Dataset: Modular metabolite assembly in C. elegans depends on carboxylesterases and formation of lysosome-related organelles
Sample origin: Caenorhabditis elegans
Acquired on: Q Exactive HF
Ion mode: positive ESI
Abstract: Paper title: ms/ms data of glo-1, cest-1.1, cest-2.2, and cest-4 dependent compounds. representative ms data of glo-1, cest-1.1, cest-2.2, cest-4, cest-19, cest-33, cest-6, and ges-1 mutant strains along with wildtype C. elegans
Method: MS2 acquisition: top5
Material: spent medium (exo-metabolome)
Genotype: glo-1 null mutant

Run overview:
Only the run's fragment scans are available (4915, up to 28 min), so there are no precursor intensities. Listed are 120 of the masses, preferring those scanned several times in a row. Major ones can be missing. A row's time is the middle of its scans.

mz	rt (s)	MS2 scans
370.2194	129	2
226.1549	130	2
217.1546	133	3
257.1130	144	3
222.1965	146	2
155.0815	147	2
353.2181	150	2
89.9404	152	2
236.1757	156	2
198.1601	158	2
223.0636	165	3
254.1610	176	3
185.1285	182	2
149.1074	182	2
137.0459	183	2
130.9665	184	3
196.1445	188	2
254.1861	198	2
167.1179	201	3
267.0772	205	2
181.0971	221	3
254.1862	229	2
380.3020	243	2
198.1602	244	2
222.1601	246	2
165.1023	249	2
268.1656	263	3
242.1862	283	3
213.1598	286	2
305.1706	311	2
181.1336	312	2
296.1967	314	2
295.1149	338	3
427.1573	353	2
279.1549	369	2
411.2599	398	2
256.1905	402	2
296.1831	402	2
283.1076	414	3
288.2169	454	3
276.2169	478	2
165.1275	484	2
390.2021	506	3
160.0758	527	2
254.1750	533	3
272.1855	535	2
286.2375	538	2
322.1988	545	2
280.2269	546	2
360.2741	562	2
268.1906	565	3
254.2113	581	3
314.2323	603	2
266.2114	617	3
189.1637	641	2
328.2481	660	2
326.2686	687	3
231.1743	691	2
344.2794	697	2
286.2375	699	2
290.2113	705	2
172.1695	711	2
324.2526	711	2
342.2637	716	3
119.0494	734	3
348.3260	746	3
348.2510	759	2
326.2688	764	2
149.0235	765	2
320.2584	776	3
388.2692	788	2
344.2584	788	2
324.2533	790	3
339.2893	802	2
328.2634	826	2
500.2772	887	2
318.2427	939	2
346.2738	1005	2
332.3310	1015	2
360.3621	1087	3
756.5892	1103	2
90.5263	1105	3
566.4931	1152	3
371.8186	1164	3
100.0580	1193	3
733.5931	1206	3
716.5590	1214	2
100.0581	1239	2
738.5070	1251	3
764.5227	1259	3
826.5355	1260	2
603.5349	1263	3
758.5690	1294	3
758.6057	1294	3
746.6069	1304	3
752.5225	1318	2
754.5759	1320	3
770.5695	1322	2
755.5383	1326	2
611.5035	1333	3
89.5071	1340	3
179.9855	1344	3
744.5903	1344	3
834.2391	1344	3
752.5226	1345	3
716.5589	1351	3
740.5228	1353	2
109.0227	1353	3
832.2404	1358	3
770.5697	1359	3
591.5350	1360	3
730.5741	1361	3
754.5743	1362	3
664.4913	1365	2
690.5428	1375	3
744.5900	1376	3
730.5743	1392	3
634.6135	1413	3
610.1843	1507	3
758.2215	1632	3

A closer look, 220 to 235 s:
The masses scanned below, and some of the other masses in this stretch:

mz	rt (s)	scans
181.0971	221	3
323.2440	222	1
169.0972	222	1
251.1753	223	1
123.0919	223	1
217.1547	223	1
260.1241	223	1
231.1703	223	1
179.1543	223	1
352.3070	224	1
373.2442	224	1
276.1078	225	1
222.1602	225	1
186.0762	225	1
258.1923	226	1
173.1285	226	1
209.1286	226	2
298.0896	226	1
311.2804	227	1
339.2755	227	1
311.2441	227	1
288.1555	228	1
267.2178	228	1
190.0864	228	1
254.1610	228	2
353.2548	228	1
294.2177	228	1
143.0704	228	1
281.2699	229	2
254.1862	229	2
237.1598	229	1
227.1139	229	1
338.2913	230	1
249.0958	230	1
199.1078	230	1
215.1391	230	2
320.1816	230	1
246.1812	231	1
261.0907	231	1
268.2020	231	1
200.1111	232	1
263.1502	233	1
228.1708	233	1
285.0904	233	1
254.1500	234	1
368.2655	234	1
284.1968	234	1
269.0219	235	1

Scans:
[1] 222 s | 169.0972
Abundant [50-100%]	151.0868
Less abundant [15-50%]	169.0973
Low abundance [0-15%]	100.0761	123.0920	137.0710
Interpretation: C8H13N2O2+; most likely C8H12N2O2 as [M+H]+. No structure assigned.
Peak formulas, by exact mass: m/z 100.0761 C5H10NO+ loss of C3H3NO; m/z 123.0920 C7H11N2+ loss of CH2O2; m/z 151.0868 C8H11N2O+ loss of H2O; m/z 169.0973 C8H13N2O2+ (precursor)

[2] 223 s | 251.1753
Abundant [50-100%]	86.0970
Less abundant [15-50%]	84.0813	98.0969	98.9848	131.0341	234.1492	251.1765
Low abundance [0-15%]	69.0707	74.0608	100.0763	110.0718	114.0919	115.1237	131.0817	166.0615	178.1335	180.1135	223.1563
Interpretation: C14H23N2O2+; most likely C14H22N2O2 as [M+H]+. No structure assigned.
Peak formulas, by exact mass: m/z 84.0813 C5H10N+; m/z 86.0970 C5H12N+; m/z 98.0969 C6H12N+; m/z 115.1237 C6H15N2+; m/z 131.0817 C5H11N2O2+; m/z 234.1492 C14H20NO2+ loss of NH3; m/z 251.1765 C14H23N2O2+ (precursor)

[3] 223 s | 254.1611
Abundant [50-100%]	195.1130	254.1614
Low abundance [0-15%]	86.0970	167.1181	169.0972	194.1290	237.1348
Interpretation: C11H20N5O2+; most likely C11H19N5O2 as [M+H]+. No structure assigned.
Peak formulas, by exact mass: m/z 194.1290 C10H16N3O+ loss of CH4N2O; m/z 195.1130 C10H15N2O2+ loss of CH5N3; m/z 237.1348 C11H17N4O2+ loss of NH3; m/z 254.1614 C11H20N5O2+ (precursor)
Candidates for C11H19N5O2 [M+H]+, with the chance of each: Verpacamide A, NC(N)=NCCCC1NC(=O)C2CCCN2C1=O: 0.43; none of these: 0.57

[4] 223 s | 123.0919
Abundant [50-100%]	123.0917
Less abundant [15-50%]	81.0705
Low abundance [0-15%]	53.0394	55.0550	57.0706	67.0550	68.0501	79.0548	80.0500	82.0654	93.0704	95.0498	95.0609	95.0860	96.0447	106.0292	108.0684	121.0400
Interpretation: Ion formula C7H11N2+; adduct and structure open.
Peak formulas, by exact mass: m/z 53.0394 C4H5+ loss of C3H6N2; m/z 55.0550 C4H7+ loss of C3H4N2; m/z 67.0550 C5H7+ loss of C2H4N2; m/z 68.0501 C4H6N+ loss of C3H5N; m/z 79.0548 C6H7+ loss of CH4N2; m/z 80.0500 C5H6N+ loss of C2H5N; m/z 81.0705 C6H9+ loss of CH2N2; m/z 95.0609 C5H7N2+ loss of C2H4; m/z 123.0917 C7H11N2+ (precursor)

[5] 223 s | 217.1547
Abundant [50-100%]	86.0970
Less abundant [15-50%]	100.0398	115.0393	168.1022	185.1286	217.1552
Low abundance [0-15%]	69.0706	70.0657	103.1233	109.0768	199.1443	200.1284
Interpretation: C10H21N2O3+; most likely C10H20N2O3 as [M+H]+. No structure assigned. Class: Carboxylic acids and derivatives.
Peak formulas, by exact mass: m/z 69.0706 C5H9+; m/z 86.0970 C5H12N+; m/z 100.0398 C4H6NO2+; m/z 103.1233 C5H15N2+; m/z 109.0768 C6H9N2+; m/z 115.0393 C5H7O3+; m/z 168.1022 C9H14NO2+; m/z 185.1286 C9H17N2O2+ loss of CH4O; m/z 199.1443 C10H19N2O2+ loss of H2O; m/z 200.1284 C10H18NO3+ loss of NH3; m/z 217.1552 C10H21N2O3+ (precursor)
Candidates for C10H20N2O3 [M+H]+, with the chance of each: COC(=O)CCC(=O)NCCCCCN (in silico): 0.14; none of these: 0.86

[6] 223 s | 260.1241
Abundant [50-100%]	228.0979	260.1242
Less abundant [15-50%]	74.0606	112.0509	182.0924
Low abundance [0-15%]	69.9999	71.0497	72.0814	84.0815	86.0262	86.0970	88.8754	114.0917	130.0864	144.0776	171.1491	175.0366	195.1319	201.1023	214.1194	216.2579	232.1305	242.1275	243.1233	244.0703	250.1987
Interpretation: Ion formula C10H18N3O5+; adduct and structure open.
Peak formulas, by exact mass: m/z 71.0497 C4H7O+; m/z 74.0606 C3H8NO+; m/z 84.0815 C5H10N+; m/z 86.0970 C5H12N+; m/z 112.0509 C4H6N3O+; m/z 130.0864 C6H12NO2+; m/z 144.0776 C5H10N3O2+; m/z 175.0366 C5H7N2O5+ loss of C5H11N; m/z 182.0924 C8H12N3O2+ loss of C2H6O3; m/z 214.1194 C9H16N3O3+ loss of CH2O2; m/z 228.0979 C9H14N3O4+ loss of CH4O; m/z 232.1305 C9H18N3O4+ loss of CO; m/z 260.1242 C10H18N3O5+ (precursor)

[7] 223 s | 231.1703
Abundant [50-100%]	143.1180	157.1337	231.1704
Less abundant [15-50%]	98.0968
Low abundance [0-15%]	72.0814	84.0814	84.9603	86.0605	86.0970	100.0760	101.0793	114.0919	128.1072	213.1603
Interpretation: C11H23N2O3+; most likely C11H22N2O3 as [M+H]+. No structure assigned.
Peak formulas, by exact mass: m/z 72.0814 C4H10N+; m/z 84.0814 C5H10N+; m/z 86.0605 C4H8NO+; m/z 86.0970 C5H12N+; m/z 98.0968 C6H12N+; m/z 100.0760 C5H10NO+; m/z 114.0919 C6H12NO+; m/z 128.1072 C7H14NO+; m/z 143.1180 C7H15N2O+ loss of C4H8O2; m/z 157.1337 C8H17N2O+ loss of C3H6O2; m/z 231.1704 C11H23N2O3+ (precursor)

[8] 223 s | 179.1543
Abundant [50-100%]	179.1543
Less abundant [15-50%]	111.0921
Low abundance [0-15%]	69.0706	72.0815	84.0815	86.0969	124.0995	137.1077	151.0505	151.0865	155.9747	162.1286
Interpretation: Ion formula C11H19N2+; adduct and structure open.
Peak formulas, by exact mass: m/z 69.0706 C5H9+; m/z 84.0815 C5H10N+ loss of C6H9N; m/z 86.0969 C5H12N+ loss of C6H7N; m/z 111.0921 C6H11N2+ loss of C5H8; m/z 137.1077 C8H13N2+ loss of C3H6; m/z 162.1286 C11H16N+ loss of NH3; m/z 179.1543 C11H19N2+ (precursor)

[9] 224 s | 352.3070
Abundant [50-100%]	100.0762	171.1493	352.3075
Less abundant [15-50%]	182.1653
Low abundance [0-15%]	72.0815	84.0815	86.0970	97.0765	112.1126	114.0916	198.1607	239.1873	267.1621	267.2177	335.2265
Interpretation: Fragments with one fitting formula: 100.0762 C5H10NO+, 97.0765 C5H9N2+, 86.0970 C5H12N+.

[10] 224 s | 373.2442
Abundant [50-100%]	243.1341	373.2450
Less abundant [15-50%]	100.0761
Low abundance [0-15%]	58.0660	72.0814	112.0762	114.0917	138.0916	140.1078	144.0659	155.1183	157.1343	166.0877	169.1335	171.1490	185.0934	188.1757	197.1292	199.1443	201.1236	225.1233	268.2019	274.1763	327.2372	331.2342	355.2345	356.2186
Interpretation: C17H33N4O5+; most likely C17H32N4O5 as [M+H]+. No structure assigned. Class: Carboxylic acids and derivatives.
Peak formulas, by exact mass: m/z 100.0761 C5H10NO+; m/z 112.0762 C6H10NO+; m/z 114.0917 C6H12NO+; m/z 169.1335 C9H17N2O+; m/z 171.1490 C9H19N2O+; m/z 188.1757 C9H22N3O+; m/z 201.1236 C9H17N2O3+; m/z 243.1341 C11H19N2O4+; m/z 355.2345 C17H31N4O4+ loss of H2O; m/z 356.2186 C17H30N3O5+ loss of NH3; m/z 373.2450 C17H33N4O5+ (precursor)
Candidates for C17H32N4O5 [M+H]+, with the chance of each: CC(=O)NCCCCNCCCNC(=O)CCCC(NC(C)=O)C(=O)O (in silico): 0.11; none of these: 0.89

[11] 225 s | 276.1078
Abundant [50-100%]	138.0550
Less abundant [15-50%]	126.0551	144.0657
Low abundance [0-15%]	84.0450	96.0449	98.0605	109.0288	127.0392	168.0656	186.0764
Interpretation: Ion formula C11H18NO7+; adduct and structure open.
Peak formulas, by exact mass: m/z 84.0450 C4H6NO+; m/z 98.0605 C5H8NO+; m/z 126.0551 C6H8NO2+; m/z 138.0550 C7H8NO2+; m/z 144.0657 C6H10NO3+; m/z 168.0656 C8H10NO3+

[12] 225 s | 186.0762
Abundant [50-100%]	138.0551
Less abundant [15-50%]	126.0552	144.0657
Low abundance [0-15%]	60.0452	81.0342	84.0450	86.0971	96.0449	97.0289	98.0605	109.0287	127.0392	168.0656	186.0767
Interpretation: Ion formula C8H12NO4+; adduct and structure open. Class: Organooxygen compounds.
Peak formulas, by exact mass: m/z 96.0449 C5H6NO+ loss of C3H6O3; m/z 98.0605 C5H8NO+ loss of C3H4O3; m/z 109.0287 C6H5O2+ loss of C2H7NO2; m/z 126.0552 C6H8NO2+ loss of C2H4O2; m/z 138.0551 C7H8NO2+ loss of CH4O2; m/z 144.0657 C6H10NO3+ loss of C2H2O; m/z 168.0656 C8H10NO3+ loss of H2O; m/z 186.0767 C8H12NO4+ (precursor)

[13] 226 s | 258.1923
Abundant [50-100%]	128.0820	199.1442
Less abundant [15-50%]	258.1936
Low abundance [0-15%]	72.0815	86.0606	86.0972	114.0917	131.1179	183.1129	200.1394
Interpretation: Best ion formula, uncertain: C11H24N5O2+.
Peak formulas, by exact mass: m/z 72.0815 C4H10N+; m/z 86.0606 C4H8NO+; m/z 114.0917 C6H12NO+; m/z 128.0820 C5H10N3O+; m/z 199.1442 C10H19N2O2+ loss of CH5N3; m/z 258.1936 C11H24N5O2+ (precursor)

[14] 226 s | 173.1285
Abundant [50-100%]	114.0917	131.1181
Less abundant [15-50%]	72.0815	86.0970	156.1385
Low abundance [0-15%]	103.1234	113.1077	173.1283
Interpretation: C8H16N2O2, seen as [M+H]+. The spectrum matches N-(4-acetamidobutyl)acetamide, CC(=O)NCCCCNC(C)=O (MSI level 2).
Peak formulas, by exact mass: m/z 72.0815 C4H10N+; m/z 86.0970 C5H12N+ loss of C3H5NO2; m/z 103.1234 C5H15N2+ loss of C3H2O2; m/z 113.1077 C6H13N2+ loss of C2H4O2; m/z 114.0917 C6H12NO+ (*CCCCNC(C)=O); m/z 131.1181 C6H15N2O+ loss of C2H2O; m/z 173.1283 C8H17N2O2+ (precursor)

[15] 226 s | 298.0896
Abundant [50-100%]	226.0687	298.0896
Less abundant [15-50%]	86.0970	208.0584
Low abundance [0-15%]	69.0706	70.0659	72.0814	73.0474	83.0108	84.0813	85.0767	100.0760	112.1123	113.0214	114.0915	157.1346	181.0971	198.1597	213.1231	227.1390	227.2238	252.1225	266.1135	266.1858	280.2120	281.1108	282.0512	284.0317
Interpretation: C11H17NNaO7+; most likely C11H17NO7 as [M+Na]+. No structure assigned.
Peak formulas, by exact mass: m/z 70.0659 C4H8N+; m/z 72.0814 C4H10N+; m/z 83.0108 C2H4NaO2+; m/z 84.0813 C5H10N+; m/z 86.0970 C5H12N+; m/z 100.0760 C5H10NO+; m/z 112.1123 C7H14N+; m/z 113.0214 C3H6NaO3+; m/z 114.0915 C6H12NO+; m/z 208.0584 C8H11NNaO4+ loss of C3H6O3; m/z 226.0687 C8H13NNaO5+ loss of C3H4O2; m/z 298.0896 C11H17NNaO7+ (precursor)
Candidates for C11H17NO7 [M+Na]+, with the chance of each: CC(O)=NC1C2OCC(O2)C(O)C1OC(C)C(=O)O: 0.27; CC(=O)NC1C2COC(O2)C(O)C1OC(C)C(=O)O: 0.05; none of these: 0.68

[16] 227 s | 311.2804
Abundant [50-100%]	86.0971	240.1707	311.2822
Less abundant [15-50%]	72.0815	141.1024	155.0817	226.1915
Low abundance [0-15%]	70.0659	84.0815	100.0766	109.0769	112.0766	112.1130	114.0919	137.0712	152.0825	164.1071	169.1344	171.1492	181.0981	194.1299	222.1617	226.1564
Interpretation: Fragments with one fitting formula: 141.1024 C7H13N2O+, 86.0971 C5H12N+, 84.0815 C5H10N+, 72.0815 C4H10N+, 70.0659 C4H8N+. Often a marker: 86.0971 (leucine or isoleucine immonium); isomers are possible.

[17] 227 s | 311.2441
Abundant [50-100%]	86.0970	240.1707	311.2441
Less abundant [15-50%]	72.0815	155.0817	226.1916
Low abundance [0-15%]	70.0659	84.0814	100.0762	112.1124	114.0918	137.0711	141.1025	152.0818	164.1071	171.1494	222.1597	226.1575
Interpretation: Fragments with one fitting formula: 155.0817 C7H11N2O2+, 141.1025 C7H13N2O+, 137.0711 C7H9N2O+, 86.0970 C5H12N+, 72.0815 C4H10N+. Often a marker: 86.0970 (leucine or isoleucine immonium); isomers are possible.

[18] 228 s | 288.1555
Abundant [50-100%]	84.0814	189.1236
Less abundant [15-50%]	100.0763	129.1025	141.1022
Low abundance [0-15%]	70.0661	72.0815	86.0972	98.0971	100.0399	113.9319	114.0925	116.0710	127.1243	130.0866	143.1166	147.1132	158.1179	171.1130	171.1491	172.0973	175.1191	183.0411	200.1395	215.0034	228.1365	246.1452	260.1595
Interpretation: C12H22N3O5+; most likely C12H21N3O5 as [M+H]+. No structure assigned.
Peak formulas, by exact mass: m/z 70.0661 C4H8N+; m/z 72.0815 C4H10N+; m/z 84.0814 C5H10N+; m/z 86.0972 C5H12N+; m/z 98.0971 C6H12N+; m/z 100.0399 C4H6NO2+; m/z 100.0763 C5H10NO+; m/z 114.0925 C6H12NO+; m/z 116.0710 C5H10NO2+; m/z 129.1025 C6H13N2O+; m/z 130.0866 C6H12NO2+; m/z 141.1022 C7H13N2O+; m/z 147.1132 C6H15N2O2+; m/z 158.1179 C8H16NO2+; m/z 171.1130 C8H15N2O2+; m/z 171.1491 C9H19N2O+; m/z 172.0973 C8H14NO3+; m/z 189.1236 C8H17N2O3+ loss of C4H5NO2; m/z 246.1452 C10H20N3O4+ loss of C2H2O
Candidates for C12H21N3O5 [M+H]+, with the chance of each: CC(=O)NCC(=O)NCCCCC(NC(C)=O)C(=O)O (in silico): 0.15; CC(=O)NCCCCC(NC(=O)CNC(C)=O)C(=O)O (in silico): 0.04; none of these: 0.81

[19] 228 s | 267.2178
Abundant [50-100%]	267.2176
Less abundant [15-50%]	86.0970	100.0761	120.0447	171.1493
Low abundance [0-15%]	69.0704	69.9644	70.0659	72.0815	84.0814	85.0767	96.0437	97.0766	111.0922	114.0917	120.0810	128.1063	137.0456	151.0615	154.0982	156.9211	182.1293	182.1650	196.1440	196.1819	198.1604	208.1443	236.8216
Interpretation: Fragments with one fitting formula: 154.0982 C7H12N3O+, 120.0810 C8H10N+, 114.0917 C6H12NO+, 111.0922 C6H11N2+, 100.0761 C5H10NO+, 97.0766 C5H9N2+, 86.0970 C5H12N+, 85.0767 C4H9N2+, 84.0814 C5H10N+, 72.0815 C4H10N+, 70.0659 C4H8N+. Often a marker: 86.0970 (leucine or isoleucine immonium), 84.0814 (lysine or pipecolate immonium); isomers are possible.

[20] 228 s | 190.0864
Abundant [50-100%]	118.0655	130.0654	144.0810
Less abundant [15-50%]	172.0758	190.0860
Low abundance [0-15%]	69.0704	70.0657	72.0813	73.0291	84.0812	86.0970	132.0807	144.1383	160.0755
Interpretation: C11H12NO2+; most likely C11H11NO2 as [M+H]+. No structure assigned. Class: Indoles and derivatives.
Peak formulas, by exact mass: m/z 73.0291 C3H5O2+; m/z 118.0655 C8H8N+ loss of C3H4O2; m/z 130.0654 C9H8N+ loss of C2H4O2; m/z 144.0810 C10H10N+ loss of CH2O2; m/z 160.0755 C10H10NO+ loss of CH2O; m/z 172.0758 C11H10NO+ loss of H2O; m/z 190.0860 C11H12NO2+ (precursor)
Candidates for C11H11NO2 [M+H]+, with the chance of each: 2-hydroxy-3-(1H-indol-3-yl)propanal, O=CC(O)Cc1c[nH]c2ccccc12: 0.13; 2-hydroxy-3-(1H-indol-2-yl)propanal, O=CC(O)Cc1cc2ccccc2[nH]1: 0.05; none of these: 0.82

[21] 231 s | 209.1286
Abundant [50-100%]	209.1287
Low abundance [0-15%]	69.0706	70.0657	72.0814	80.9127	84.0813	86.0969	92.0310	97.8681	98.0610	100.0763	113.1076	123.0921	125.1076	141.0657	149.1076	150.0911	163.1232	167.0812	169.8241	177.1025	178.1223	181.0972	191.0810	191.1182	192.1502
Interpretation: Best ion formula, uncertain: C11H17N2O2+.
Peak formulas, by exact mass: m/z 69.0706 C5H9+; m/z 70.0657 C4H8N+; m/z 72.0814 C4H10N+; m/z 84.0813 C5H10N+; m/z 86.0969 C5H12N+; m/z 98.0610 C5H8NO+; m/z 100.0763 C5H10NO+; m/z 113.1076 C6H13N2+ loss of C5H4O2; m/z 123.0921 C7H11N2+ loss of C4H6O2; m/z 125.1076 C7H13N2+ loss of C4H4O2; m/z 141.0657 C6H9N2O2+ loss of C5H8; m/z 149.1076 C9H13N2+ loss of C2H4O2; m/z 150.0911 C9H12NO+ loss of C2H5NO; m/z 163.1232 C10H15N2+ loss of CH2O2; m/z 177.1025 C10H13N2O+ loss of CH4O; m/z 181.0972 C9H13N2O2+ loss of C2H4; m/z 191.1182 C11H15N2O+ loss of H2O; m/z 209.1287 C11H17N2O2+ (precursor)

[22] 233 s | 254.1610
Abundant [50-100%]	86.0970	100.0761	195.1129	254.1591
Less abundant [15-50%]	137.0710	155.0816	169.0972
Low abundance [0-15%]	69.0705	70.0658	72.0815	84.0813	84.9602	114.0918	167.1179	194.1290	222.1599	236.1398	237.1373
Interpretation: Fragments with one fitting formula: 86.0970 C5H12N+. Often a marker: 86.0970 (leucine or isoleucine immonium); isomers are possible.

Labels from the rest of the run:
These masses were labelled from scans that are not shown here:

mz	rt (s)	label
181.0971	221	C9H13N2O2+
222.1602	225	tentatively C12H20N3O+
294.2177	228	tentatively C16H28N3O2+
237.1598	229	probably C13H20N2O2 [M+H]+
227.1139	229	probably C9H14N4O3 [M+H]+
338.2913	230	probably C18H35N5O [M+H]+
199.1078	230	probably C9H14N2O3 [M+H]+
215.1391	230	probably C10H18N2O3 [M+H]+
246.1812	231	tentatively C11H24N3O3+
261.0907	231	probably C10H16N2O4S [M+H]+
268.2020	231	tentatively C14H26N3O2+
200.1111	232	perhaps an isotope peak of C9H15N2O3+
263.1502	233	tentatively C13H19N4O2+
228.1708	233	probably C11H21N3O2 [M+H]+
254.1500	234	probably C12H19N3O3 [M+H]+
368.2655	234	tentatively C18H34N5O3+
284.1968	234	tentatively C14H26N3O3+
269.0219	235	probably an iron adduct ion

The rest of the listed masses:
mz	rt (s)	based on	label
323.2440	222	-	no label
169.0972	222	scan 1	probably C8H12N2O2 [M+H]+
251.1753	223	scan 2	probably C14H22N2O2 [M+H]+
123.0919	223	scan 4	C7H11N2+
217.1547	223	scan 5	probably C10H20N2O3 [M+H]+
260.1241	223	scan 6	C10H18N3O5+
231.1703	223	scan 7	probably C11H22N2O3 [M+H]+
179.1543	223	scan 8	C11H19N2+
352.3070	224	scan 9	no label
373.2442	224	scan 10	probably C17H32N4O5 [M+H]+
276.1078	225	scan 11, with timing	probably [M+H]+ of the molecule that gives 298.0896 (C11H17NO7)
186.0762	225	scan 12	C8H12NO4+
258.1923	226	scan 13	tentatively C11H24N5O2+
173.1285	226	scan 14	putatively N-(4-acetamidobutyl)acetamide, C8H16N2O2 [M+H]+
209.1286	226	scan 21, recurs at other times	tentatively C11H17N2O2+ (perhaps background, or a peak's tail)
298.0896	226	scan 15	probably C11H17NO7 [M+Na]+
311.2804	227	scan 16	no label
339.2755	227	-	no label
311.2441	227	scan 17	no label
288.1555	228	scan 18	probably C12H21N3O5 [M+H]+
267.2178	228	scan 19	no label
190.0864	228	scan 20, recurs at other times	probably C11H11NO2 [M+H]+ (perhaps background, or a peak's tail)
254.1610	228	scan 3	probably C11H19N5O2 [M+H]+
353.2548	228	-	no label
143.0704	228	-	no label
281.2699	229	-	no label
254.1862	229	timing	probably [M+NH4]+ of the molecule that gives 237.1598 (C13H20N2O2)
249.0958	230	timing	probably [M+Na]+ of the molecule that gives 227.1139 (C9H14N4O3)
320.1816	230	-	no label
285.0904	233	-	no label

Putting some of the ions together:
- At 226 s, 2 masses probably come from one molecule, C11H17NO7: 298.0896 [M+Na]+ and 276.1078 [M+H]+.
- At 229 s, 2 masses probably come from one molecule, C13H20N2O2: 237.1598 [M+H]+ and 254.1862 [M+NH4]+.
- At 229 s, 2 masses probably come from one molecule, C9H14N4O3: 227.1139 [M+H]+ and 249.0958 [M+Na]+.